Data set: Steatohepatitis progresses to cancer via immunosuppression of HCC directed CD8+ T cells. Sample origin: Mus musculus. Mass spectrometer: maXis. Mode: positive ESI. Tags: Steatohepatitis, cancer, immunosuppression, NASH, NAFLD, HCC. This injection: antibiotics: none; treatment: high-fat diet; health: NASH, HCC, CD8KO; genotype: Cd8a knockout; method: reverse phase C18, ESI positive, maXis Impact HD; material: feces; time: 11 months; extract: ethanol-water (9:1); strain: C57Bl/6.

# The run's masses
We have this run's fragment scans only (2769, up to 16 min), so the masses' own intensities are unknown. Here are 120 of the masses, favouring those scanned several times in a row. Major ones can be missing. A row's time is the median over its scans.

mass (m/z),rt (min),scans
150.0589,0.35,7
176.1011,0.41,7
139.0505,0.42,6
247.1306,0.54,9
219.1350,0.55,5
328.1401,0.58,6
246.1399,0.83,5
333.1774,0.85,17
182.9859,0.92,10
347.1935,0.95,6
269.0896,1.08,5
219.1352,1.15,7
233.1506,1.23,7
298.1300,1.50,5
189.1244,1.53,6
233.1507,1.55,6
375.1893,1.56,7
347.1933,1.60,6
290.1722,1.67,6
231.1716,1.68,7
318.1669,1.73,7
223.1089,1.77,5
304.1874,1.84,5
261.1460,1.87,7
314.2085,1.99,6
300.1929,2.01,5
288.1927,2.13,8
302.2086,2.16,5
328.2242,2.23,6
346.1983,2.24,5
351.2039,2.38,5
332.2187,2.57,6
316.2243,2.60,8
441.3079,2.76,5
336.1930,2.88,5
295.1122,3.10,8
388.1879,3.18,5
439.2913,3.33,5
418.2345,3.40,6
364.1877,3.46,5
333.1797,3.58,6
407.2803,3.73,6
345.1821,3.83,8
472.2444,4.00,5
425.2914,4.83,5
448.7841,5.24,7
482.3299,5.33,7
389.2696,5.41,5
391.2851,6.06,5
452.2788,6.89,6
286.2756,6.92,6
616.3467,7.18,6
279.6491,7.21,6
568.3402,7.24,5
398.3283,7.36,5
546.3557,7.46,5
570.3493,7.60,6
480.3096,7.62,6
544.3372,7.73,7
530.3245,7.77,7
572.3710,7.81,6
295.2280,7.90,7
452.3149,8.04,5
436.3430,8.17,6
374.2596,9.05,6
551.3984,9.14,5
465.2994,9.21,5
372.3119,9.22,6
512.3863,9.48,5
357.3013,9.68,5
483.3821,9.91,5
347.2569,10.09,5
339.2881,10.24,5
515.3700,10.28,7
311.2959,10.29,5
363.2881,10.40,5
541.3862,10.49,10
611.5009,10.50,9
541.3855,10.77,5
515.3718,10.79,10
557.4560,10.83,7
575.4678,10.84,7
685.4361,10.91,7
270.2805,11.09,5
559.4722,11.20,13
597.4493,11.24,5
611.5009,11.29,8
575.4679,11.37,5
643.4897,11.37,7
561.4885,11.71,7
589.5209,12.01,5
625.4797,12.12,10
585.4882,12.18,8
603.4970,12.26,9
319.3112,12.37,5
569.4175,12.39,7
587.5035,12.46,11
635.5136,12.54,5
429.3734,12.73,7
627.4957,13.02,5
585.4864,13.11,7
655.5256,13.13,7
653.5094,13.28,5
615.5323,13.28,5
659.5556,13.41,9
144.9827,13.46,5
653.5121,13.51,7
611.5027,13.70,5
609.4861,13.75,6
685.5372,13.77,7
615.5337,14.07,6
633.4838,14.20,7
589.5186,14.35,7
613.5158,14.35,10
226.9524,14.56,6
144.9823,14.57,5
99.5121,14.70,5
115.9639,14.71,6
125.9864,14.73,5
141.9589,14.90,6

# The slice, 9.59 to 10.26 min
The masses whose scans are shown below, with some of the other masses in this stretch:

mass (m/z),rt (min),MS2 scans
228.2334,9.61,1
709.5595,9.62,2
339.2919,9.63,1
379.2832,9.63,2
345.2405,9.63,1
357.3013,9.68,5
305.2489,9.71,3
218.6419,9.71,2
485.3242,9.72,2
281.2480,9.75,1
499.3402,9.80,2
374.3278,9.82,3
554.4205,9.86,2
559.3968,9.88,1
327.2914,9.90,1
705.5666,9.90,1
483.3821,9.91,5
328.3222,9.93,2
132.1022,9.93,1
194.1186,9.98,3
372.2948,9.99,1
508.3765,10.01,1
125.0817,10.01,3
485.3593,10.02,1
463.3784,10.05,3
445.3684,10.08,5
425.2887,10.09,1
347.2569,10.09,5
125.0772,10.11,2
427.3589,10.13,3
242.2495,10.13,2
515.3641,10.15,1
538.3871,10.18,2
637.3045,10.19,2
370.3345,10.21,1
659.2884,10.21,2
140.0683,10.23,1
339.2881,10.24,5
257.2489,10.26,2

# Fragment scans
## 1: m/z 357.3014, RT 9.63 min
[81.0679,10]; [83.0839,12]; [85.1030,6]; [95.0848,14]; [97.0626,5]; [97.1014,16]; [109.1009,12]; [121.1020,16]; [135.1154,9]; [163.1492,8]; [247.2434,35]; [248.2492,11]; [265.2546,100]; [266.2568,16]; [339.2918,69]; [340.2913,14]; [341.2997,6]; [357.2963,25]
C21H40O4, [M+H]+: MG 18:1 or an isomer (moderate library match).
Assigned peaks:
  357.2963 C21H41O4+ precursor
  339.2918 C21H39O3+ (loss of H2O)
  265.2546 C18H33O+ (loss of C3H8O3)
  247.2434 C18H31+
  163.1492 C12H19+
  135.1154 C10H15+
  121.1020 C9H13+
  109.1009 C8H13+
  97.1014 C7H13+
  95.0848 C7H11+
  83.0839 C6H11+

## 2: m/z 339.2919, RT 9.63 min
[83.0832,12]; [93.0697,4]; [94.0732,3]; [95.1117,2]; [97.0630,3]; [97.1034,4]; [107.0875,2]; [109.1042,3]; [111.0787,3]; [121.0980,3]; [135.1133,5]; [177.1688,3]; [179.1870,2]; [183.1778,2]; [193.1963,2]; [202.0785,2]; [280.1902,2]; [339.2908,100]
Appears at about the same time as scan 1, and the two masses fit one molecule, C21H40O4, as [M+H]+ there and [M+H-H2O]+ here. That would make the ion C21H39O3+.

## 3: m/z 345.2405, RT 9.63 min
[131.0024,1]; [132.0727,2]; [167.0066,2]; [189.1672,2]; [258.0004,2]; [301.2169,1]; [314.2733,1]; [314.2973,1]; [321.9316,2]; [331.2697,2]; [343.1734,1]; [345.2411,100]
Best ion formula, uncertain: C22H33O3+. A better scan would help confirm this.

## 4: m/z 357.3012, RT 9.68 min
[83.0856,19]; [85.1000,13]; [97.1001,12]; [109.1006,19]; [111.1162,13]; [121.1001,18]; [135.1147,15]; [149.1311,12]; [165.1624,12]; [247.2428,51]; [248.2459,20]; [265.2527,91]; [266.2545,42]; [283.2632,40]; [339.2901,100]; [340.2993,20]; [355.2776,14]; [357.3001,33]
Tentative: MG 18:1 (C21H40O4, [M+H]+). The chain is known only by its carbons and double bonds.
Assigned peaks:
  357.3001 C21H41O4+ precursor
  339.2901 C21H39O3+ (loss of H2O)
  283.2632 C18H35O2+ (loss of C3H6O2)
  265.2527 C18H33O+ (loss of C3H8O3)
  247.2428 C18H31+
  165.1624 C12H21+ (loss of C9H20O4)
  149.1311 C11H17+
  121.1001 C9H13+
  111.1162 C8H15+
  109.1006 C8H13+
  97.1001 C7H13+
  85.1000 C6H13+
  83.0856 C6H11+

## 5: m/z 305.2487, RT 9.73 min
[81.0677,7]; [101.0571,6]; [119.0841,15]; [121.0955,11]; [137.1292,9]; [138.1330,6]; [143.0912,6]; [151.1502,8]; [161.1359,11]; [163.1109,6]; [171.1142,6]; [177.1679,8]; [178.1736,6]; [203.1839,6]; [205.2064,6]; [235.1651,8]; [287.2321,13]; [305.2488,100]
Best ion formula, uncertain: C20H33O2+.

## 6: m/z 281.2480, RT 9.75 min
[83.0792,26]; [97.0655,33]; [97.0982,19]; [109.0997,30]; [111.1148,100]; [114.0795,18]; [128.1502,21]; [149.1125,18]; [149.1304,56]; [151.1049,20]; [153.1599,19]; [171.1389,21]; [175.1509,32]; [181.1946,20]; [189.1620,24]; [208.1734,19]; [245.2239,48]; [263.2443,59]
Best ion formula, uncertain: C18H33O2+. Much of the strong signal is not assigned to this ion.

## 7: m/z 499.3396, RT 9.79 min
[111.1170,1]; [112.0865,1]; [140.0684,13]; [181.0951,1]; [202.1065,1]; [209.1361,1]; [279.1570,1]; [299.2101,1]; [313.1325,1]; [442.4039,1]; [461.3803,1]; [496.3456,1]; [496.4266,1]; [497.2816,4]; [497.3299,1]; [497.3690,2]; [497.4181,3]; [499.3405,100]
Best ion formula, uncertain: C24H52O8P+. A better scan would help confirm this.

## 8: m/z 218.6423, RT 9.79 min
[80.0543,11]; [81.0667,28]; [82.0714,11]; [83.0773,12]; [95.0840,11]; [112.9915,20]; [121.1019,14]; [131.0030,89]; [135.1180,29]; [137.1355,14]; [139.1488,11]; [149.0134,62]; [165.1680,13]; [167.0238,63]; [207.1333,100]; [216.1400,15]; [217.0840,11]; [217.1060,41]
No annotation.

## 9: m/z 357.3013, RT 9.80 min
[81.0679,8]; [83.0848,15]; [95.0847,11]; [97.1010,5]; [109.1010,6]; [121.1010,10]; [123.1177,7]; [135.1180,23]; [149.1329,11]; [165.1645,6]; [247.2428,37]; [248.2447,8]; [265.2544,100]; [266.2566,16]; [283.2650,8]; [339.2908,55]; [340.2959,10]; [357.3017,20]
MG 18:1, C21H40O4, [M+H]+ (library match). Compound class: monoacylglycerol.
Assigned peaks:
  357.3017 C21H41O4+ precursor
  339.2908 C21H39O3+ (loss of H2O)
  283.2650 C18H35O2+ (loss of C3H6O2)
  265.2544 C18H33O+ (loss of C3H8O3)
  247.2428 C18H31+
  165.1645 C12H21+ (loss of C9H20O4)
  149.1329 C11H17+
  135.1180 C10H15+
  123.1177 C9H15+
  121.1010 C9H13+
  109.1010 C8H13+
  97.1010 C7H13+
  95.0847 C7H11+
  83.0848 C6H11+

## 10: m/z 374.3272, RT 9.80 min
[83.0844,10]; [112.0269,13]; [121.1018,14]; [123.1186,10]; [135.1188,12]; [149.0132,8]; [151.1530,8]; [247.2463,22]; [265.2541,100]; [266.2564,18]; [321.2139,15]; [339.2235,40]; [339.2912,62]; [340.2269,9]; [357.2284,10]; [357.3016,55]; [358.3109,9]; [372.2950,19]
Likely formula C21H40O4 ([M+NH4]+, ion C21H44NO4+). (p = 0.92). Likely class: Glycerolipids. A better scan would help confirm this.
Assigned peaks:
  357.3016 C21H41O4+ (loss of NH3)
  339.2912 C21H39O3+ (loss of H2O + NH3)
  265.2541 C18H33O+
  123.1186 C9H15+
  121.1018 C9H13+
  83.0844 C6H11+

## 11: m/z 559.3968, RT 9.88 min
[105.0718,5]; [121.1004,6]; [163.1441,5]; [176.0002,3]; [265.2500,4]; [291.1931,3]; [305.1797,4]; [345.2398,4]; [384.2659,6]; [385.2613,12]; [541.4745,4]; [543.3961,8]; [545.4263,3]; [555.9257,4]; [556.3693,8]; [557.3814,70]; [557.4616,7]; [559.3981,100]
Tentative formulas, best first: C29H55N2O8+ 0.70. Top candidate: [M+H]+ of C29H54N2O8. Assuming C29H55N2O8+: fragments: 385.2613 C21H37O6+, 345.2398 C17H33N2O5+, 265.2500 C18H33O+, 163.1441 C7H19N2O2+, 121.1004 C9H13+.

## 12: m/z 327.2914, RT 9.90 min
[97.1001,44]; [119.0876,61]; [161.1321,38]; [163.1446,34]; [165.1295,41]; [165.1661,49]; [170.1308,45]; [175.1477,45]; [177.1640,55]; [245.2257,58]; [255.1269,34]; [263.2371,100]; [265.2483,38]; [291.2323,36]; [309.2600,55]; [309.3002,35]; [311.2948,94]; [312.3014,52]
Best ion formula, uncertain: C20H39O3+.

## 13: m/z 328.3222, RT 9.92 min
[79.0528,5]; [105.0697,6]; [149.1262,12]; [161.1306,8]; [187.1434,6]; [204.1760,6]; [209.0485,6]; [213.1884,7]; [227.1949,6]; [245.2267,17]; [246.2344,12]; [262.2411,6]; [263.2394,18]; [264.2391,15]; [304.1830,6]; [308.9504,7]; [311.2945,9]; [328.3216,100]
Best ion formula, uncertain: C20H42NO2+.

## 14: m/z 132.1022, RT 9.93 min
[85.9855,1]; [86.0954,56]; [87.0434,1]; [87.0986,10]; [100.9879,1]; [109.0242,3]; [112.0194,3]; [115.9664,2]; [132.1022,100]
[M+H]+ of C6H13NO2; a weak lead is Leucine, CC(C)CC(N)C(=O)O or something close to it. (p = 0.60). Likely class: Carboxylic acids and derivatives. A better scan would help confirm this.
Assigned peaks:
  132.1022 C6H14NO2+ precursor
  86.0954 C5H12N+ (loss of CH2O2)

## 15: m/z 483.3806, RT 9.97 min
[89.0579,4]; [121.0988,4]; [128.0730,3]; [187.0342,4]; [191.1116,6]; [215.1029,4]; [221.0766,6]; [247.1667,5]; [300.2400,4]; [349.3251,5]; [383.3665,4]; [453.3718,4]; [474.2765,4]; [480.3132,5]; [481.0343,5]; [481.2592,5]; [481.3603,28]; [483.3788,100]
Ion formula C30H52NaO3+; adduct and structure open. A better scan would help confirm this.

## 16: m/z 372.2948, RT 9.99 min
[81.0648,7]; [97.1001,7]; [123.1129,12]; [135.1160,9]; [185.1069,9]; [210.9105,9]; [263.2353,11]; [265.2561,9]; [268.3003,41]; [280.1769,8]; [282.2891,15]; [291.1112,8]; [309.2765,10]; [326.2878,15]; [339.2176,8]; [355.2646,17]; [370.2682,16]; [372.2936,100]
Ion formula C21H42NO2S+; adduct and structure open. A better scan would help confirm this.

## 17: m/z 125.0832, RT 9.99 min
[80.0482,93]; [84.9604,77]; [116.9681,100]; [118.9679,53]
Best ion formula, uncertain: C5H9N4+. A better scan would help confirm this.

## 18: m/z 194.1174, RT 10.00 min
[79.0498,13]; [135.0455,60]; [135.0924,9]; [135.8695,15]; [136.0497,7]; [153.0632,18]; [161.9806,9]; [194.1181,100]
Best ion formula, uncertain: C11H16NO2+.

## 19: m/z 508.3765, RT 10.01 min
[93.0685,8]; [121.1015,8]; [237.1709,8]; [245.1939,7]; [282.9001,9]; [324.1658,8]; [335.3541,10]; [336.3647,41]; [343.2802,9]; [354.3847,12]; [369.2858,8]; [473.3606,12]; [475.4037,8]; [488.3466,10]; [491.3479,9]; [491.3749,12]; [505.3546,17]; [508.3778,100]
Best ion formula, uncertain: C26H55NO6P+. A better scan would help confirm this.

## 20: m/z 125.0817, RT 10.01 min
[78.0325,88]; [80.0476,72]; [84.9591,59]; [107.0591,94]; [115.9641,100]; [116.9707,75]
Best ion formula, uncertain: C5H9N4+. A better scan would help confirm this.

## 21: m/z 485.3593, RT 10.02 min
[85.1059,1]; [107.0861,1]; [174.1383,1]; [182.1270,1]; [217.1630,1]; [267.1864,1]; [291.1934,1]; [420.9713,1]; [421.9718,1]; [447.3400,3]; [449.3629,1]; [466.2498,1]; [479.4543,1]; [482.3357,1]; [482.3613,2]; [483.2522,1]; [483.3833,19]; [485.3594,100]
Best ion formula, uncertain: C31H49O4+. A better scan would help confirm this.

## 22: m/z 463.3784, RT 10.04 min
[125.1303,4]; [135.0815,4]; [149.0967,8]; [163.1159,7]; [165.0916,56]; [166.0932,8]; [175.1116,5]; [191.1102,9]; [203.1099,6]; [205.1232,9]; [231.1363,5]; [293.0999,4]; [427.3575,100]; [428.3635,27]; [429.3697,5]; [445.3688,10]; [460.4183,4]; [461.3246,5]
[M+H]+ of C29H50O4; a weak lead is Cc1c(C)c2c(c(C)c1O)CCC(C)(CCCC(C)CCCC(C)(O)CCCC(C)(C)O)O2 or something close to it. (p = 0.51).
Assigned peaks:
  445.3688 C29H49O3+ (loss of H2O)
  427.3575 C29H47O2+ (loss of 2 H2O)
  231.1363 C15H19O2+
  205.1232 C13H17O2+
  175.1116 C12H15O+
  165.0916 C10H13O2+
  149.0967 C10H13O+
  135.0815 C9H11O+
Chance of each structure for C29H50O4 [M+H]+:
  Cc1c(C)c2c(c(C)c1O)CCC(C)(CCCC(C)CCCC(C)(O)CCCC(C)(C)O)O2: 0.37
  CC1=C(C)C(=O)C(CCC(C)(O)CCCC(C)CCCC(C)CCCC(C)(C)O)=C(C)C1=O: 0.10
  Cc1c(C)c2c(c(C)c1O)CCC(C)(CCCC(C)CC(O)CC(C)CCCC(C)(C)O)O2: 0.09
  Cc1c(C)c2c(c(C)c1O)CC(O)C(C)(CCCC(C)CCCC(C)CCCC(C)CO)O2 (in silico): 0.04
  not listed: 0.40

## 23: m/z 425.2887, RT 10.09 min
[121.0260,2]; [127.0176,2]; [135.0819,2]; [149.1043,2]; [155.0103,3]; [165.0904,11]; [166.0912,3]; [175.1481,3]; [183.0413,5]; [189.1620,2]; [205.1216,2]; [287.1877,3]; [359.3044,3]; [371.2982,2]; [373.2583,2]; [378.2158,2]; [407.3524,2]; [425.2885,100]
Best ion formula, uncertain: C24H41O6+. A better scan would help confirm this.

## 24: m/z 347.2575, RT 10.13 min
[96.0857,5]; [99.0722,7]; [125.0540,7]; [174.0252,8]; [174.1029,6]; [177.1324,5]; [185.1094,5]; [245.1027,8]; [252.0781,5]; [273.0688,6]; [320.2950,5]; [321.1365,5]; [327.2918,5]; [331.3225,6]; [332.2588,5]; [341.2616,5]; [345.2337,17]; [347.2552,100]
Best ion formula, uncertain: C20H36NaO3+. A better scan would help confirm this.

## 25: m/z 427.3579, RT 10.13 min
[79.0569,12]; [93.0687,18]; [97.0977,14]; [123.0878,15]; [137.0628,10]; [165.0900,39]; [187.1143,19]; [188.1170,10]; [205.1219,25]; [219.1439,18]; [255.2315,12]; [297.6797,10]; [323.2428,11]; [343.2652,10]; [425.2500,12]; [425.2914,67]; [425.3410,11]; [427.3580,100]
Elutes with scan 22, and the two masses fit one molecule, C29H50O4, as [M+H]+ there and [M+H-2H2O]+ here. The ion is then C29H47O2+.

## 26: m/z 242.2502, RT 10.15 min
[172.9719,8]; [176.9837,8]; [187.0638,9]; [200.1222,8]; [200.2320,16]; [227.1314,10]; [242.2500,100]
Best ion formula, uncertain: C15H32NO+. A better scan would help confirm this.

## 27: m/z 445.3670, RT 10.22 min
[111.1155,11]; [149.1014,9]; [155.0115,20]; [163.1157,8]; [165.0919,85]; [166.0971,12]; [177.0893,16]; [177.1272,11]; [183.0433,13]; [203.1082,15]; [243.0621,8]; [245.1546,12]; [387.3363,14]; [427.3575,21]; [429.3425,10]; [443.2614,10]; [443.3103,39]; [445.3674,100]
Appears at about the same time as scan 22, and together they fit one molecule, C29H50O4, as [M+H]+ there and [M+H-H2O]+ here. That would make the ion C29H49O3+.
Assigned peaks:
  445.3674 C29H49O3+ precursor
  427.3575 C29H47O2+ (loss of H2O)
  245.1546 C16H21O2+
  203.1082 C13H15O2+
  177.1272 C12H17O+
  177.0893 C11H13O2+
  165.0919 C10H13O2+
  111.1155 C8H15+

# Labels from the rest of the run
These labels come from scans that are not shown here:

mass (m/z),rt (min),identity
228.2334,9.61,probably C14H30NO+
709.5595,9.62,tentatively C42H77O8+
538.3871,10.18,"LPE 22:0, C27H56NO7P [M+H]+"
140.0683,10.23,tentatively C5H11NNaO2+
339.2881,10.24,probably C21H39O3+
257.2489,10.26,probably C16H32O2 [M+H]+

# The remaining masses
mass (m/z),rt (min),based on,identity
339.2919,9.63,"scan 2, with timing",probably [M+H-H2O]+ of the molecule that gives 357.3013 (putatively MG 18:1)
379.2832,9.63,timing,probably [M+Na]+ of the molecule that gives 357.3013 (putatively MG 18:1)
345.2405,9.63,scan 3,tentatively C22H33O3+
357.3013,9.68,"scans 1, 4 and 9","putatively MG 18:1, C21H40O4 [M+H]+"
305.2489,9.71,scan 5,tentatively C20H33O2+
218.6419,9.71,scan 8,unknown
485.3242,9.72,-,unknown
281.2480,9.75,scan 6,tentatively C18H33O2+ (the spectrum may be mixed)
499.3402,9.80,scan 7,tentatively C24H52O8P+
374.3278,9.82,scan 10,probably C21H40O4 [M+NH4]+
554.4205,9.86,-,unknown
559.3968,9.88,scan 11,unknown
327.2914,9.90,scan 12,tentatively C20H39O3+
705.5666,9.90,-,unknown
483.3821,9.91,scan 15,probably C30H52NaO3+
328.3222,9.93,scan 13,tentatively C20H42NO2+
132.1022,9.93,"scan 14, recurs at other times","tentatively Leucine or an isomer, C6H13NO2 [M+H]+ (perhaps background, or a peak's tail)"
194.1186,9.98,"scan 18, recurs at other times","tentatively C11H16NO2+ (perhaps background, or a peak's tail)"
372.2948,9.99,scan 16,probably C21H42NO2S+
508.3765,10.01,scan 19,tentatively C26H55NO6P+
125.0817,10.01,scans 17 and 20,tentatively C5H9N4+
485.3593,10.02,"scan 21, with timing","tentatively C31H49O4+, though it may just be [M+Na]+ of the molecule that gives 463.3784 (C29H50O4)"
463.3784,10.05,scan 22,"tentatively Cc1c(C)c2c(c(C)c1O)CCC(C)(CCCC(C)CCCC(C)(O)CCCC(C)(C)O)O2 or an isomer, C29H50O4 [M+H]+"
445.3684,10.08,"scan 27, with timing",probably [M+H-H2O]+ of the molecule that gives 463.3784 (C29H50O4)
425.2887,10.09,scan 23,tentatively C24H41O6+
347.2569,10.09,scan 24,tentatively C20H36NaO3+
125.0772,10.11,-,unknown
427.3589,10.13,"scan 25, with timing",probably [M+H-2H2O]+ of the molecule that gives 463.3784 (C29H50O4)
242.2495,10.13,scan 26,tentatively C15H32NO+
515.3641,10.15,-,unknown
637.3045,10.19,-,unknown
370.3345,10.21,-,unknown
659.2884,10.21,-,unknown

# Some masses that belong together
- At 9.68 min, 3 masses probably come from one molecule, putatively MG 18:1 (C21H40O4): 357.3013 [M+H]+, 379.2832 [M+Na]+ and 339.2919 [M+H-H2O]+.
- At 10.05 min, 3 masses probably come from one molecule, tentatively Cc1c(C)c2c(c(C)c1O)CCC(C)(CCCC(C)CCCC(C)(O)CCCC(C)(C)O)O2 or an isomer (C29H50O4): 463.3784 [M+H]+, 445.3684 [M+H-H2O]+ and 427.3589 [M+H-2H2O]+.